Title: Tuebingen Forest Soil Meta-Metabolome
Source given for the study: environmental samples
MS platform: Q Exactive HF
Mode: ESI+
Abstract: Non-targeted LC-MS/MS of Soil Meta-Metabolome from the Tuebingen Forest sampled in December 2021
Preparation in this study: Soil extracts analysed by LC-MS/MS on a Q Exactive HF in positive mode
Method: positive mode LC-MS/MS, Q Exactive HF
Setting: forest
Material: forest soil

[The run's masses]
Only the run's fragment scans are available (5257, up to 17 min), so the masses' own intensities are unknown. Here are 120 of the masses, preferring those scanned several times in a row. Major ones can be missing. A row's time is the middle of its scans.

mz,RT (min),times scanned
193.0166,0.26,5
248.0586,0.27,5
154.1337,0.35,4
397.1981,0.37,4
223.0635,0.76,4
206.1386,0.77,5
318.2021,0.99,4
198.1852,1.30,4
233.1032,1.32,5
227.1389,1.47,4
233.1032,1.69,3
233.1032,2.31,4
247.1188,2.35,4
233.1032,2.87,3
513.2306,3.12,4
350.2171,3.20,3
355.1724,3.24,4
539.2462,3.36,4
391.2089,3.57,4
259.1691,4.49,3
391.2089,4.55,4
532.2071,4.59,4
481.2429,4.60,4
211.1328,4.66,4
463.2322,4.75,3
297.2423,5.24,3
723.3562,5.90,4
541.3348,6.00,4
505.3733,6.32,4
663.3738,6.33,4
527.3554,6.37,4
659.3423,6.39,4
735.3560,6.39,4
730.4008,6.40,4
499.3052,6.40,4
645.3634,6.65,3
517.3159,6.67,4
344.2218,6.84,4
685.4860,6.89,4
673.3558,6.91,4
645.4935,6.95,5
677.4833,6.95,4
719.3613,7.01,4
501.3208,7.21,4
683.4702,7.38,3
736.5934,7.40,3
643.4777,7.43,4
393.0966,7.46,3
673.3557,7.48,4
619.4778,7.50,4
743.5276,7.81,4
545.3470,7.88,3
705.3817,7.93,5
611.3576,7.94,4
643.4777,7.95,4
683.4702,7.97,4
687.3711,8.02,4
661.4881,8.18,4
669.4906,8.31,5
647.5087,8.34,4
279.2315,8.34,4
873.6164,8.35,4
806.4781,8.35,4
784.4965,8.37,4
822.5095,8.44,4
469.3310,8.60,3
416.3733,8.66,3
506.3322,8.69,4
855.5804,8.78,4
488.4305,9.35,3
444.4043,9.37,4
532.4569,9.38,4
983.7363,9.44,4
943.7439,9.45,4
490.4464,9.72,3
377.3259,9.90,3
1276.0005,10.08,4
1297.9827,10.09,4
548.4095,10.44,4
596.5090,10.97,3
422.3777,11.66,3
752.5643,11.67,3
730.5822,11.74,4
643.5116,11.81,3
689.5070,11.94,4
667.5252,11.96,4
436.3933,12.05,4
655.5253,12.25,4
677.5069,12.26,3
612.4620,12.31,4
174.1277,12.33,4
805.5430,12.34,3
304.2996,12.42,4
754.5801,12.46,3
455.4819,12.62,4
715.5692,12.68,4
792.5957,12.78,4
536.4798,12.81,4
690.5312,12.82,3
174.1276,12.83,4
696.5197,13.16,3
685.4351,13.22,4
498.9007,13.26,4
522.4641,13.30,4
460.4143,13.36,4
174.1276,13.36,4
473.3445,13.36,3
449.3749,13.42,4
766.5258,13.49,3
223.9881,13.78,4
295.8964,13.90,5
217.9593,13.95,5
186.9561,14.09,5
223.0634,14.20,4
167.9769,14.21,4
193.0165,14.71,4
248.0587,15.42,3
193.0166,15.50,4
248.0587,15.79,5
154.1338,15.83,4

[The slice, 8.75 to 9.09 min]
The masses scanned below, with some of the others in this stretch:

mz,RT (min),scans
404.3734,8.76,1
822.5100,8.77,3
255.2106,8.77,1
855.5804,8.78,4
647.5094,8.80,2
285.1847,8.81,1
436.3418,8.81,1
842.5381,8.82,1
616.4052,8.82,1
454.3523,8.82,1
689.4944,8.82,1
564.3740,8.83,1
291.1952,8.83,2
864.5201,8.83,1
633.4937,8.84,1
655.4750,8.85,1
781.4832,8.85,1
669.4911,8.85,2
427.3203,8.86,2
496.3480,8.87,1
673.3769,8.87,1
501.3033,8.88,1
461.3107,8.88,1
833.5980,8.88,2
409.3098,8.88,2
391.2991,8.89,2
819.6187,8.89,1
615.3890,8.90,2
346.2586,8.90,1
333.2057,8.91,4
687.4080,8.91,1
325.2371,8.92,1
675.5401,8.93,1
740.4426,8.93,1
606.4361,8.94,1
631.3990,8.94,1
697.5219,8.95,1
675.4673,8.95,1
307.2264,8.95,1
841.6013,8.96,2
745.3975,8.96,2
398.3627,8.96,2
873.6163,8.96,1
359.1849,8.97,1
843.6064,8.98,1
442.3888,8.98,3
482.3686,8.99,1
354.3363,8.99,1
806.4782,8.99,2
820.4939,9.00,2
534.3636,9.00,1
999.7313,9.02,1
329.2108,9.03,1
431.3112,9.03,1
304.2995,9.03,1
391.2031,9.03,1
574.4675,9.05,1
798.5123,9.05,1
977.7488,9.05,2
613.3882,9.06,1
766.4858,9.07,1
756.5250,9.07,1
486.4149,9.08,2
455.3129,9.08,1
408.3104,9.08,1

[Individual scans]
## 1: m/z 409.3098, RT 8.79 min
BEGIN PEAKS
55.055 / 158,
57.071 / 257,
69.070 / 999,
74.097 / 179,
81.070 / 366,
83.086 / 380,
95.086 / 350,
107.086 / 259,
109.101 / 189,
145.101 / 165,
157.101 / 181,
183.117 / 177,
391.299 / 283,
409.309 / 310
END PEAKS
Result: Ion formula C28H41O2+; adduct and structure open.
Fragment ions: 409.309 C28H41O2+ precursor | 391.299 C28H39O+ (loss of H2O) | 183.117 C14H15+ | 157.101 C12H13+ | 109.101 C8H13+ | 107.086 C8H11+ | 95.086 C7H11+ | 83.086 C6H11+ | 81.070 C6H9+ | 69.070 C5H9+ | 57.071 C4H9+ | 55.055 C4H7+

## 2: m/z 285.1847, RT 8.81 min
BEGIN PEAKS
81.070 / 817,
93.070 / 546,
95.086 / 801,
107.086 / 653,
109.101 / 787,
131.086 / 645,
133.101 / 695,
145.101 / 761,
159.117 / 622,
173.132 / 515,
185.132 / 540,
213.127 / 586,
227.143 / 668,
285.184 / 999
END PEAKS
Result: Ion formula C19H25O2+; adduct and structure open.
Fragment ions: 285.184 C19H25O2+ precursor | 227.143 C16H19O+ (loss of C3H6O) | 213.127 C15H17O+ (loss of C4H8O) | 185.132 C14H17+ | 173.132 C13H17+ | 109.101 C8H13+ | 107.086 C8H11+ | 95.086 C7H11+ | 93.070 C7H9+ | 81.070 C6H9+

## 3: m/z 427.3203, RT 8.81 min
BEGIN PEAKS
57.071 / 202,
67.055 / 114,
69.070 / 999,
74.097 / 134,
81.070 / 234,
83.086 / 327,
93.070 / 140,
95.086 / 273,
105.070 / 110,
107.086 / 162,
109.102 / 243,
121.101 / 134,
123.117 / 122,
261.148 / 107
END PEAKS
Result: Ion formula C28H43O3+; adduct and structure open. Likely class: Steroids and steroid derivatives.
Fragment ions: 261.148 C16H21O3+ | 109.102 C8H13+ | 107.086 C8H11+ | 105.070 C8H9+ | 95.086 C7H11+ | 93.070 C7H9+ | 83.086 C6H11+ | 81.070 C6H9+ | 69.070 C5H9+ | 67.055 C5H7+ | 57.071 C4H9+

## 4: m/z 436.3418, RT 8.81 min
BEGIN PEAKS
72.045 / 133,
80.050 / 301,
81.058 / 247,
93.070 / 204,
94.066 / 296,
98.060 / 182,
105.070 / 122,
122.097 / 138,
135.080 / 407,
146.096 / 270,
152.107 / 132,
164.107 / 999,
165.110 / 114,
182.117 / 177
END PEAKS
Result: Ion formula probably C26H46NO4+.
Fragment ions: 182.117 C10H16NO2+ | 164.107 C10H14NO+ | 152.107 C9H14NO+ | 146.096 C10H12N+ | 135.080 C9H11O+ | 122.097 C8H12N+ | 105.070 C8H9+ | 98.060 C5H8NO+ | 94.066 C6H8N+ | 93.070 C7H9+ | 80.050 C5H6N+ | 72.045 C3H6NO+

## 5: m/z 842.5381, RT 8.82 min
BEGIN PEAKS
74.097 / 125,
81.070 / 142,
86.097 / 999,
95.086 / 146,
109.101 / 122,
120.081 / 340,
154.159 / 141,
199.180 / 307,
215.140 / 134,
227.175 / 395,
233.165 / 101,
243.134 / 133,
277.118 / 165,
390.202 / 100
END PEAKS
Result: Low-mass fragments fit 154.159 C10H20N+, 120.081 C8H10N+, 109.101 C8H13+, 95.086 C7H11+, 86.097 C5H12N+, 81.070 C6H9+. No formula scored well. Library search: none.

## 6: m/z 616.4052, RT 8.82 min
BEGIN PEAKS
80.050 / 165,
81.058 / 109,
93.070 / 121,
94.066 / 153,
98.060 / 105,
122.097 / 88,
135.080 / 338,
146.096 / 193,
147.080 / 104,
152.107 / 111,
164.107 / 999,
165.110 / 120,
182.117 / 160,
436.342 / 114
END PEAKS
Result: Mass differences fit C6H12O6 to 436.342. Tentative formulas, best first: C32H58NO10+, score 0.69. Assuming C32H58NO10+: fragment formulas: 436.342 C26H46NO4+, 182.117 C10H16NO2+, 164.107 C10H14NO+, 152.107 C9H14NO+, 147.080 C10H11O+, 135.080 C9H11O+, 93.070 C7H9+. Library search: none.

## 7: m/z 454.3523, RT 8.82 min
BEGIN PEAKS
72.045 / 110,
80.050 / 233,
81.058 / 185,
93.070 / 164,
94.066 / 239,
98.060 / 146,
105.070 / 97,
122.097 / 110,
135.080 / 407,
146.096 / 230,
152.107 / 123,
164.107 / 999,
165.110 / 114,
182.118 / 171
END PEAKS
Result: Ion formula probably C26H48NO5+.
Fragment ions: 182.118 C10H16NO2+ | 164.107 C10H14NO+ | 152.107 C9H14NO+ | 146.096 C10H12N+ | 135.080 C9H11O+ | 122.097 C8H12N+ | 105.070 C8H9+ | 98.060 C5H8NO+ | 94.066 C6H8N+ | 93.070 C7H9+ | 80.050 C5H6N+ | 72.045 C3H6NO+

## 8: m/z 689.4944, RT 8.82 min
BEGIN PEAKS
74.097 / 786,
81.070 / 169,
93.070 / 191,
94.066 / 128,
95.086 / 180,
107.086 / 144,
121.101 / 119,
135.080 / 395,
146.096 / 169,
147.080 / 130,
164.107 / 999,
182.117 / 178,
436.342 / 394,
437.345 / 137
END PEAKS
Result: Low-mass fragments fit 164.107 C10H14NO+, 146.096 C10H12N+, 135.080 C9H11O+, 107.086 C8H11+, 95.086 C7H11+, 94.066 C6H8N+, 93.070 C7H9+, 81.070 C6H9+, 74.097 C4H12N+. Tentative formulas, best first: C36H69N2O10+, score 0.21. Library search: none.

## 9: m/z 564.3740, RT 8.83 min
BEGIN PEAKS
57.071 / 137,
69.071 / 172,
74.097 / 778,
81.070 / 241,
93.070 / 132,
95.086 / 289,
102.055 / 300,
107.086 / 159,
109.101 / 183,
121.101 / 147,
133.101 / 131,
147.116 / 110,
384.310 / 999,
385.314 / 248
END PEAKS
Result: Mass differences fit C6H12O6 to 384.310. Tentative formulas, best first: C28H54NO10+, score 0.61. Assuming C28H54NO10+: fragment formulas: 384.310 C22H42NO4+, 109.101 C8H13+, 107.086 C8H11+, 95.086 C7H11+, 93.070 C7H9+, 81.070 C6H9+, 69.071 C5H9+, 57.071 C4H9+. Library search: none.

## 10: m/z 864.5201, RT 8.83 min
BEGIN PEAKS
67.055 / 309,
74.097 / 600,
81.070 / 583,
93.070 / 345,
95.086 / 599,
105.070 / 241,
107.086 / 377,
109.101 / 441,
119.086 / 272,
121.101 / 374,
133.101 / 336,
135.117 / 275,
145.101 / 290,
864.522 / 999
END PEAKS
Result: Low-mass fragments fit 119.086 C9H11+, 109.101 C8H13+, 107.086 C8H11+, 105.070 C8H9+, 95.086 C7H11+, 93.070 C7H9+, 81.070 C6H9+. No formula scored well. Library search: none.

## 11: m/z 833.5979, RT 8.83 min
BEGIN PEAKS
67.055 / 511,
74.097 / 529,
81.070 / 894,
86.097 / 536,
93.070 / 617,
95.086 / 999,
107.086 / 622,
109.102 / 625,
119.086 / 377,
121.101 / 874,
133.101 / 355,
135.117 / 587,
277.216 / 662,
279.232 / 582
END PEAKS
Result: Low-mass fragments fit 119.086 C9H11+, 109.102 C8H13+, 107.086 C8H11+, 95.086 C7H11+, 93.070 C7H9+, 86.097 C5H12N+, 81.070 C6H9+. No formula scored well. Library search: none.

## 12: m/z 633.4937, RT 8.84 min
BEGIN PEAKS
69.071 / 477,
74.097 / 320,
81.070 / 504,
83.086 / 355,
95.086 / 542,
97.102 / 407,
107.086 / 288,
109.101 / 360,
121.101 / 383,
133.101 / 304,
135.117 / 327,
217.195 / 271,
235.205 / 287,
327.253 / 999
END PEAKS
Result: Low-mass fragments fit 109.101 C8H13+, 107.086 C8H11+, 97.102 C7H13+, 95.086 C7H11+, 83.086 C6H11+. No formula scored well. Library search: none.

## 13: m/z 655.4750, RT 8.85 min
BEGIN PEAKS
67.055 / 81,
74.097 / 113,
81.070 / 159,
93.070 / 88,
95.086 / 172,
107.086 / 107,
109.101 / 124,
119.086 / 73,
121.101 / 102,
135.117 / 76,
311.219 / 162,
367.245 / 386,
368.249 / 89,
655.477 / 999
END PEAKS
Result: Low-mass fragments fit 119.086 C9H11+, 109.101 C8H13+, 107.086 C8H11+, 95.086 C7H11+, 93.070 C7H9+. No formula scored well. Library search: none.

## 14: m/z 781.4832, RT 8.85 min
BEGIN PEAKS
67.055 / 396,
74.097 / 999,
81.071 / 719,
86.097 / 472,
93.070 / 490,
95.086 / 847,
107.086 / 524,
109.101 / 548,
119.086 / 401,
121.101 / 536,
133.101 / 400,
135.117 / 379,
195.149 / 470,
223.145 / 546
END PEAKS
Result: Low-mass fragments fit 119.086 C9H11+, 109.101 C8H13+, 107.086 C8H11+, 95.086 C7H11+, 93.070 C7H9+, 86.097 C5H12N+. No formula scored well. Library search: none.

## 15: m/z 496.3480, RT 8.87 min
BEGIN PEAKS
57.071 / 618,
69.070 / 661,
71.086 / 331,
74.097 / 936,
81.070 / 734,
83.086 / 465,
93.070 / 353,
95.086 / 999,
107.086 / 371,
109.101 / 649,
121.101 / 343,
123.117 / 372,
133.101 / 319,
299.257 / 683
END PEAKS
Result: Tentative formulas, best first: C24H50NO9+, score 0.51. Assuming C24H50NO9+: fragments: 299.257 C18H35O3+, 109.101 C8H13+, 107.086 C8H11+, 95.086 C7H11+, 93.070 C7H9+, 83.086 C6H11+, 81.070 C6H9+, 71.086 C5H11+, 69.070 C5H9+, 57.071 C4H9+. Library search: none.

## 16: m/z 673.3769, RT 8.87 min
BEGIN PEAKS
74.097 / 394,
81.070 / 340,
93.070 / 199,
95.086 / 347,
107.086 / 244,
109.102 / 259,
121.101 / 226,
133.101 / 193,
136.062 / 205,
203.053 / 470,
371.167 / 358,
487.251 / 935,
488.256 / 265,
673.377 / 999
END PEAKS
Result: Low-mass fragments fit 136.062 C5H6N5+, 109.102 C8H13+, 107.086 C8H11+, 95.086 C7H11+, 93.070 C7H9+. No formula scored well. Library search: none.

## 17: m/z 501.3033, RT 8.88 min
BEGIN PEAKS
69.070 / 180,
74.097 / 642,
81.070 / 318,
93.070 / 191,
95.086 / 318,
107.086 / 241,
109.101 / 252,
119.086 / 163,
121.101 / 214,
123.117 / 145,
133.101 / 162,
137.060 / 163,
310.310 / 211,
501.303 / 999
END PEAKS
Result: Low-mass fragments fit 137.060 C8H9O2+, 119.086 C9H11+, 109.101 C8H13+, 107.086 C8H11+, 95.086 C7H11+, 93.070 C7H9+, 81.070 C6H9+. No formula scored well. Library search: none.

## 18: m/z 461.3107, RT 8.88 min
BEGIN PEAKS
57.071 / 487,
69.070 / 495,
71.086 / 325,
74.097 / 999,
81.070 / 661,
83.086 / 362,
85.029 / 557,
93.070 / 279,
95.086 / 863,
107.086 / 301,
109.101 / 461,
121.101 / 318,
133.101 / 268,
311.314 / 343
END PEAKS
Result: Low-mass fragments fit 109.101 C8H13+, 107.086 C8H11+, 95.086 C7H11+, 93.070 C7H9+, 85.029 C4H5O2+, 83.086 C6H11+, 81.070 C6H9+, 71.086 C5H11+. No formula scored well. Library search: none.

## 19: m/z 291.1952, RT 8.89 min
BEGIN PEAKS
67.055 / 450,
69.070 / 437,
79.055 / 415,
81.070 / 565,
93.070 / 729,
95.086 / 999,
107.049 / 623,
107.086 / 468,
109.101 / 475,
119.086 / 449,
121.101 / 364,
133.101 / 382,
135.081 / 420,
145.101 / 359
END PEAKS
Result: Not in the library, but it fragments like 5-(1,2,4a,5-tetramethyl-7-oxo-3,4,8,8a-tetrahydro-2H-naphthalen-1-yl)-3-methylpentanoic acid (CC1=CC(=O)CC2C1(C)CCC(C)C2(C)CCC(C)CC(=O)O) offset by -30.0470 = -C2H6. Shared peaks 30, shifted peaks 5. So [M+H]+ of C18H26O3. The link is tentative.
Fragment ions: 135.081 C9H11O+ | 119.086 C9H11+ | 109.101 C8H13+ | 107.086 C8H11+ | 107.049 C7H7O+ | 95.086 C7H11+ | 93.070 C7H9+ | 81.070 C6H9+ | 79.055 C6H7+ | 69.070 C5H9+ | 67.055 C5H7+

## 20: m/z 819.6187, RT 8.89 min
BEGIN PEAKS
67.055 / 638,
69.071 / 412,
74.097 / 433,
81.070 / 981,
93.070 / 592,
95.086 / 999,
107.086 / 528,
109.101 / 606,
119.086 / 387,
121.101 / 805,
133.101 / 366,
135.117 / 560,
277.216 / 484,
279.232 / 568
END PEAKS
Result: Low-mass fragments fit 119.086 C9H11+, 109.101 C8H13+, 107.086 C8H11+, 95.086 C7H11+, 93.070 C7H9+, 81.070 C6H9+. No formula scored well. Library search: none.

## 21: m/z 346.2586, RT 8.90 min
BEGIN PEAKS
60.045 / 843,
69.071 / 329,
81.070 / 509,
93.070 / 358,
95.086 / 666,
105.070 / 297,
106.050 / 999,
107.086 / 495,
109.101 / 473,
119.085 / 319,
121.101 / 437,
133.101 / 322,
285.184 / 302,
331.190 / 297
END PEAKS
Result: Ion formula probably C18H36NO5+.
Fragment ions: 119.085 C9H11+ | 109.101 C8H13+ | 107.086 C8H11+ | 106.050 C3H8NO3+ | 105.070 C8H9+ | 95.086 C7H11+ | 93.070 C7H9+ | 81.070 C6H9+ | 69.071 C5H9+ | 60.045 C2H6NO+

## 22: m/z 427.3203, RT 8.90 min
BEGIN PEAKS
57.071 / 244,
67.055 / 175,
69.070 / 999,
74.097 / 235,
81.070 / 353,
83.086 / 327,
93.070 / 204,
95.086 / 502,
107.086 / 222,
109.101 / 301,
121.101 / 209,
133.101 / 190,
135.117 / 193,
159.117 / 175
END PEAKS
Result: Ion formula C28H43O3+; adduct and structure open. Likely class: Steroids and steroid derivatives.
Fragment ions: 109.101 C8H13+ | 107.086 C8H11+ | 95.086 C7H11+ | 93.070 C7H9+ | 83.086 C6H11+ | 81.070 C6H9+ | 69.070 C5H9+ | 67.055 C5H7+ | 57.071 C4H9+

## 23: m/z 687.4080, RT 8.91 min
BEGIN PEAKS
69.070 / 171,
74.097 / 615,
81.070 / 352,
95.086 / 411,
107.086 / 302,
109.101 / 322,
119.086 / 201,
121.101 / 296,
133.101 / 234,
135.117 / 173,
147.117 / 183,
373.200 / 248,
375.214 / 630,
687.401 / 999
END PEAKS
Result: Low-mass fragments fit 119.086 C9H11+, 109.101 C8H13+, 107.086 C8H11+, 95.086 C7H11+, 81.070 C6H9+. No formula scored well. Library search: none.

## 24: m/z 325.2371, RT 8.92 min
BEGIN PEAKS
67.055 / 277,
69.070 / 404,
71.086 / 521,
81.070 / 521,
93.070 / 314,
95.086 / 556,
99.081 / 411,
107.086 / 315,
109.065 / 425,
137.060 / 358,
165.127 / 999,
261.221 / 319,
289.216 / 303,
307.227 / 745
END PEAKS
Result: Likely formula C19H32O4 ([M+H]+, ion C19H33O4+).
Fragment ions: 307.227 C19H31O3+ (loss of H2O) | 289.216 C19H29O2+ (loss of 2 H2O) | 261.221 C18H29O+ (loss of CH2O2 + H2O) | 165.127 C11H17O+ | 137.060 C8H9O2+ | 109.065 C7H9O+ | 107.086 C8H11+ | 99.081 C6H11O+ | 95.086 C7H11+ | 93.070 C7H9+ | 81.070 C6H9+ | 71.086 C5H11+ | 69.070 C5H9+ | 67.055 C5H7+

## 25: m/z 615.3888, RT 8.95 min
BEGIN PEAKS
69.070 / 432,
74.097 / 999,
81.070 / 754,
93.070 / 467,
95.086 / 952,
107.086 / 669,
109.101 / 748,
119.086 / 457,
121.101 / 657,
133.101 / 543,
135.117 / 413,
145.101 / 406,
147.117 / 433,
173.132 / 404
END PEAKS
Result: Low-mass fragments fit 173.132 C13H17+, 119.086 C9H11+, 109.101 C8H13+, 107.086 C8H11+, 95.086 C7H11+, 93.070 C7H9+, 81.070 C6H9+, 74.097 C4H12N+, 69.070 C5H9+. No formula scored well. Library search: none.

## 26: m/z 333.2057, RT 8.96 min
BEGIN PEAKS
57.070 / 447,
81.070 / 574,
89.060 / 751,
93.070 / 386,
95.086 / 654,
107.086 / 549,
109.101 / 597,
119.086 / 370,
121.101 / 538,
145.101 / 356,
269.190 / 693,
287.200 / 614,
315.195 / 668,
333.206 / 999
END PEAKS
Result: Ion formula C20H29O4+; adduct and structure open.
Fragment ions: 333.206 C20H29O4+ precursor | 315.195 C20H27O3+ (loss of H2O) | 269.190 C19H25O+ (loss of CH2O2 + H2O) | 119.086 C9H11+ | 109.101 C8H13+ | 107.086 C8H11+ | 95.086 C7H11+ | 93.070 C7H9+ | 81.070 C6H9+ | 57.070 C4H9+

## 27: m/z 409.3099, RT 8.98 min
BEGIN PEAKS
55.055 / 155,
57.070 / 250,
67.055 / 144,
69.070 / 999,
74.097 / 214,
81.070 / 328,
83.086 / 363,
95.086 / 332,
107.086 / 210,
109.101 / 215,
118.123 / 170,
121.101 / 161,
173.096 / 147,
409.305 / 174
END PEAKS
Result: Ion formula C28H41O2+; adduct and structure open.
Fragment ions: 173.096 C12H13O+ | 109.101 C8H13+ | 107.086 C8H11+ | 95.086 C7H11+ | 83.086 C6H11+ | 81.070 C6H9+ | 69.070 C5H9+ | 67.055 C5H7+ | 57.070 C4H9+ | 55.055 C4H7+

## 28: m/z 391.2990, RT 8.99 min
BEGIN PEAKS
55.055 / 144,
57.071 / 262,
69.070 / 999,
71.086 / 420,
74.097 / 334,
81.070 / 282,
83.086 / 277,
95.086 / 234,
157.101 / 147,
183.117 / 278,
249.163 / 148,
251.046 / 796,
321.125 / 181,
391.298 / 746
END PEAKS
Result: Ion formula C28H39O+; adduct and structure open.
Fragment ions: 391.298 C28H39O+ precursor | 249.163 C19H21+ | 183.117 C14H15+ | 157.101 C12H13+ | 95.086 C7H11+ | 83.086 C6H11+ | 81.070 C6H9+ | 71.086 C5H11+ | 69.070 C5H9+ | 57.071 C4H9+ | 55.055 C4H7+

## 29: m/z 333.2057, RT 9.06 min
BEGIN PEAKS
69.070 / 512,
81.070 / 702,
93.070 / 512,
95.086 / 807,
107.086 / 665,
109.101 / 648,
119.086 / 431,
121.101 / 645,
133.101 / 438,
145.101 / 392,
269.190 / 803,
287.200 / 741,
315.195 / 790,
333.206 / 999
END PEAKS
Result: Ion formula C20H29O4+; adduct and structure open.
Fragment ions: 333.206 C20H29O4+ precursor | 315.195 C20H27O3+ (loss of H2O) | 287.200 C19H27O2+ (loss of CH2O2) | 269.190 C19H25O+ (loss of CH2O2 + H2O) | 119.086 C9H11+ | 109.101 C8H13+ | 107.086 C8H11+ | 95.086 C7H11+ | 93.070 C7H9+ | 81.070 C6H9+ | 69.070 C5H9+

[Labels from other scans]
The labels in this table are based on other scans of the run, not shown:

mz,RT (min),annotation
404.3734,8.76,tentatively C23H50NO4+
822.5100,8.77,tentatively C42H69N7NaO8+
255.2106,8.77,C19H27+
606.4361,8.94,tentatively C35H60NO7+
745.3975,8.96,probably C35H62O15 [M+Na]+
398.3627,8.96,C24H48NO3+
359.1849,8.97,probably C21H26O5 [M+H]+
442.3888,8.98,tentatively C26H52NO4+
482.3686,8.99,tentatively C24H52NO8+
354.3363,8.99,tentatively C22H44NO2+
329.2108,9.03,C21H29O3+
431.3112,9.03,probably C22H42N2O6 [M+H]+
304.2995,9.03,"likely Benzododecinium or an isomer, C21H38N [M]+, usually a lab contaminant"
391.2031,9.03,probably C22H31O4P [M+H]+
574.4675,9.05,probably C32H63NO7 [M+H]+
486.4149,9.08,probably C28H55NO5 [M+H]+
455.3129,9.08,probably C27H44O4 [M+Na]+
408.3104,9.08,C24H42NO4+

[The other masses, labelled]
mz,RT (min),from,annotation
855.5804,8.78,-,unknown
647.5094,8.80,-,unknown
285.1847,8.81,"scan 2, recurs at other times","C19H25O2+ (perhaps background, or a peak's tail)"
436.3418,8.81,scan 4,tentatively C26H46NO4+
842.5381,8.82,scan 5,unknown
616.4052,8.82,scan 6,unknown
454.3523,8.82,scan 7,tentatively C26H48NO5+
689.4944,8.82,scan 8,unknown
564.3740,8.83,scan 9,unknown
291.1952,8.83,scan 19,probably C18H26O3 [M+H]+
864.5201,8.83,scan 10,unknown
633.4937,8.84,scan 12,unknown
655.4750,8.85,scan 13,unknown
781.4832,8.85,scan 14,unknown
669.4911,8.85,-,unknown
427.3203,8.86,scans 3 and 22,C28H43O3+
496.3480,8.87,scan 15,unknown
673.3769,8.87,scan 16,unknown
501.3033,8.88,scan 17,unknown
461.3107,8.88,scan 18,unknown
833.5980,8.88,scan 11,unknown
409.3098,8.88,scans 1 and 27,C28H41O2+
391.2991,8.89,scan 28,C28H39O+
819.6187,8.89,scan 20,unknown
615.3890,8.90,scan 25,unknown
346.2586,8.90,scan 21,tentatively C18H36NO5+
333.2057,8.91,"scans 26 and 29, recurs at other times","C20H29O4+ (perhaps background, or a peak's tail)"
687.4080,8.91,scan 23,unknown
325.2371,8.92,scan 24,probably C19H32O4 [M+H]+
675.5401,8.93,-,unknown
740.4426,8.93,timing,probably [M+NH4]+ of the molecule that gives 745.3975 (C35H62O15)
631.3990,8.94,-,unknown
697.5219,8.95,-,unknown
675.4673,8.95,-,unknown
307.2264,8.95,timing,probably [M+H-H2O]+ of the molecule that gives 325.2371 (C19H32O4)
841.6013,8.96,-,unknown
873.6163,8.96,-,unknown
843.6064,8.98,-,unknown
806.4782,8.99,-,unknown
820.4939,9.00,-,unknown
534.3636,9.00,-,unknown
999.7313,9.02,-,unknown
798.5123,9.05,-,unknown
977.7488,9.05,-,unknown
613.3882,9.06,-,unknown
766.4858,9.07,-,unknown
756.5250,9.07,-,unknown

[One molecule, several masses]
- At 8.92 min, 2 masses probably come from one molecule, C19H32O4: 325.2371 [M+H]+ and 307.2264 [M+H-H2O]+.
- At 8.96 min, 2 masses probably come from one molecule, C35H62O15: 745.3975 [M+Na]+ and 740.4426 [M+NH4]+.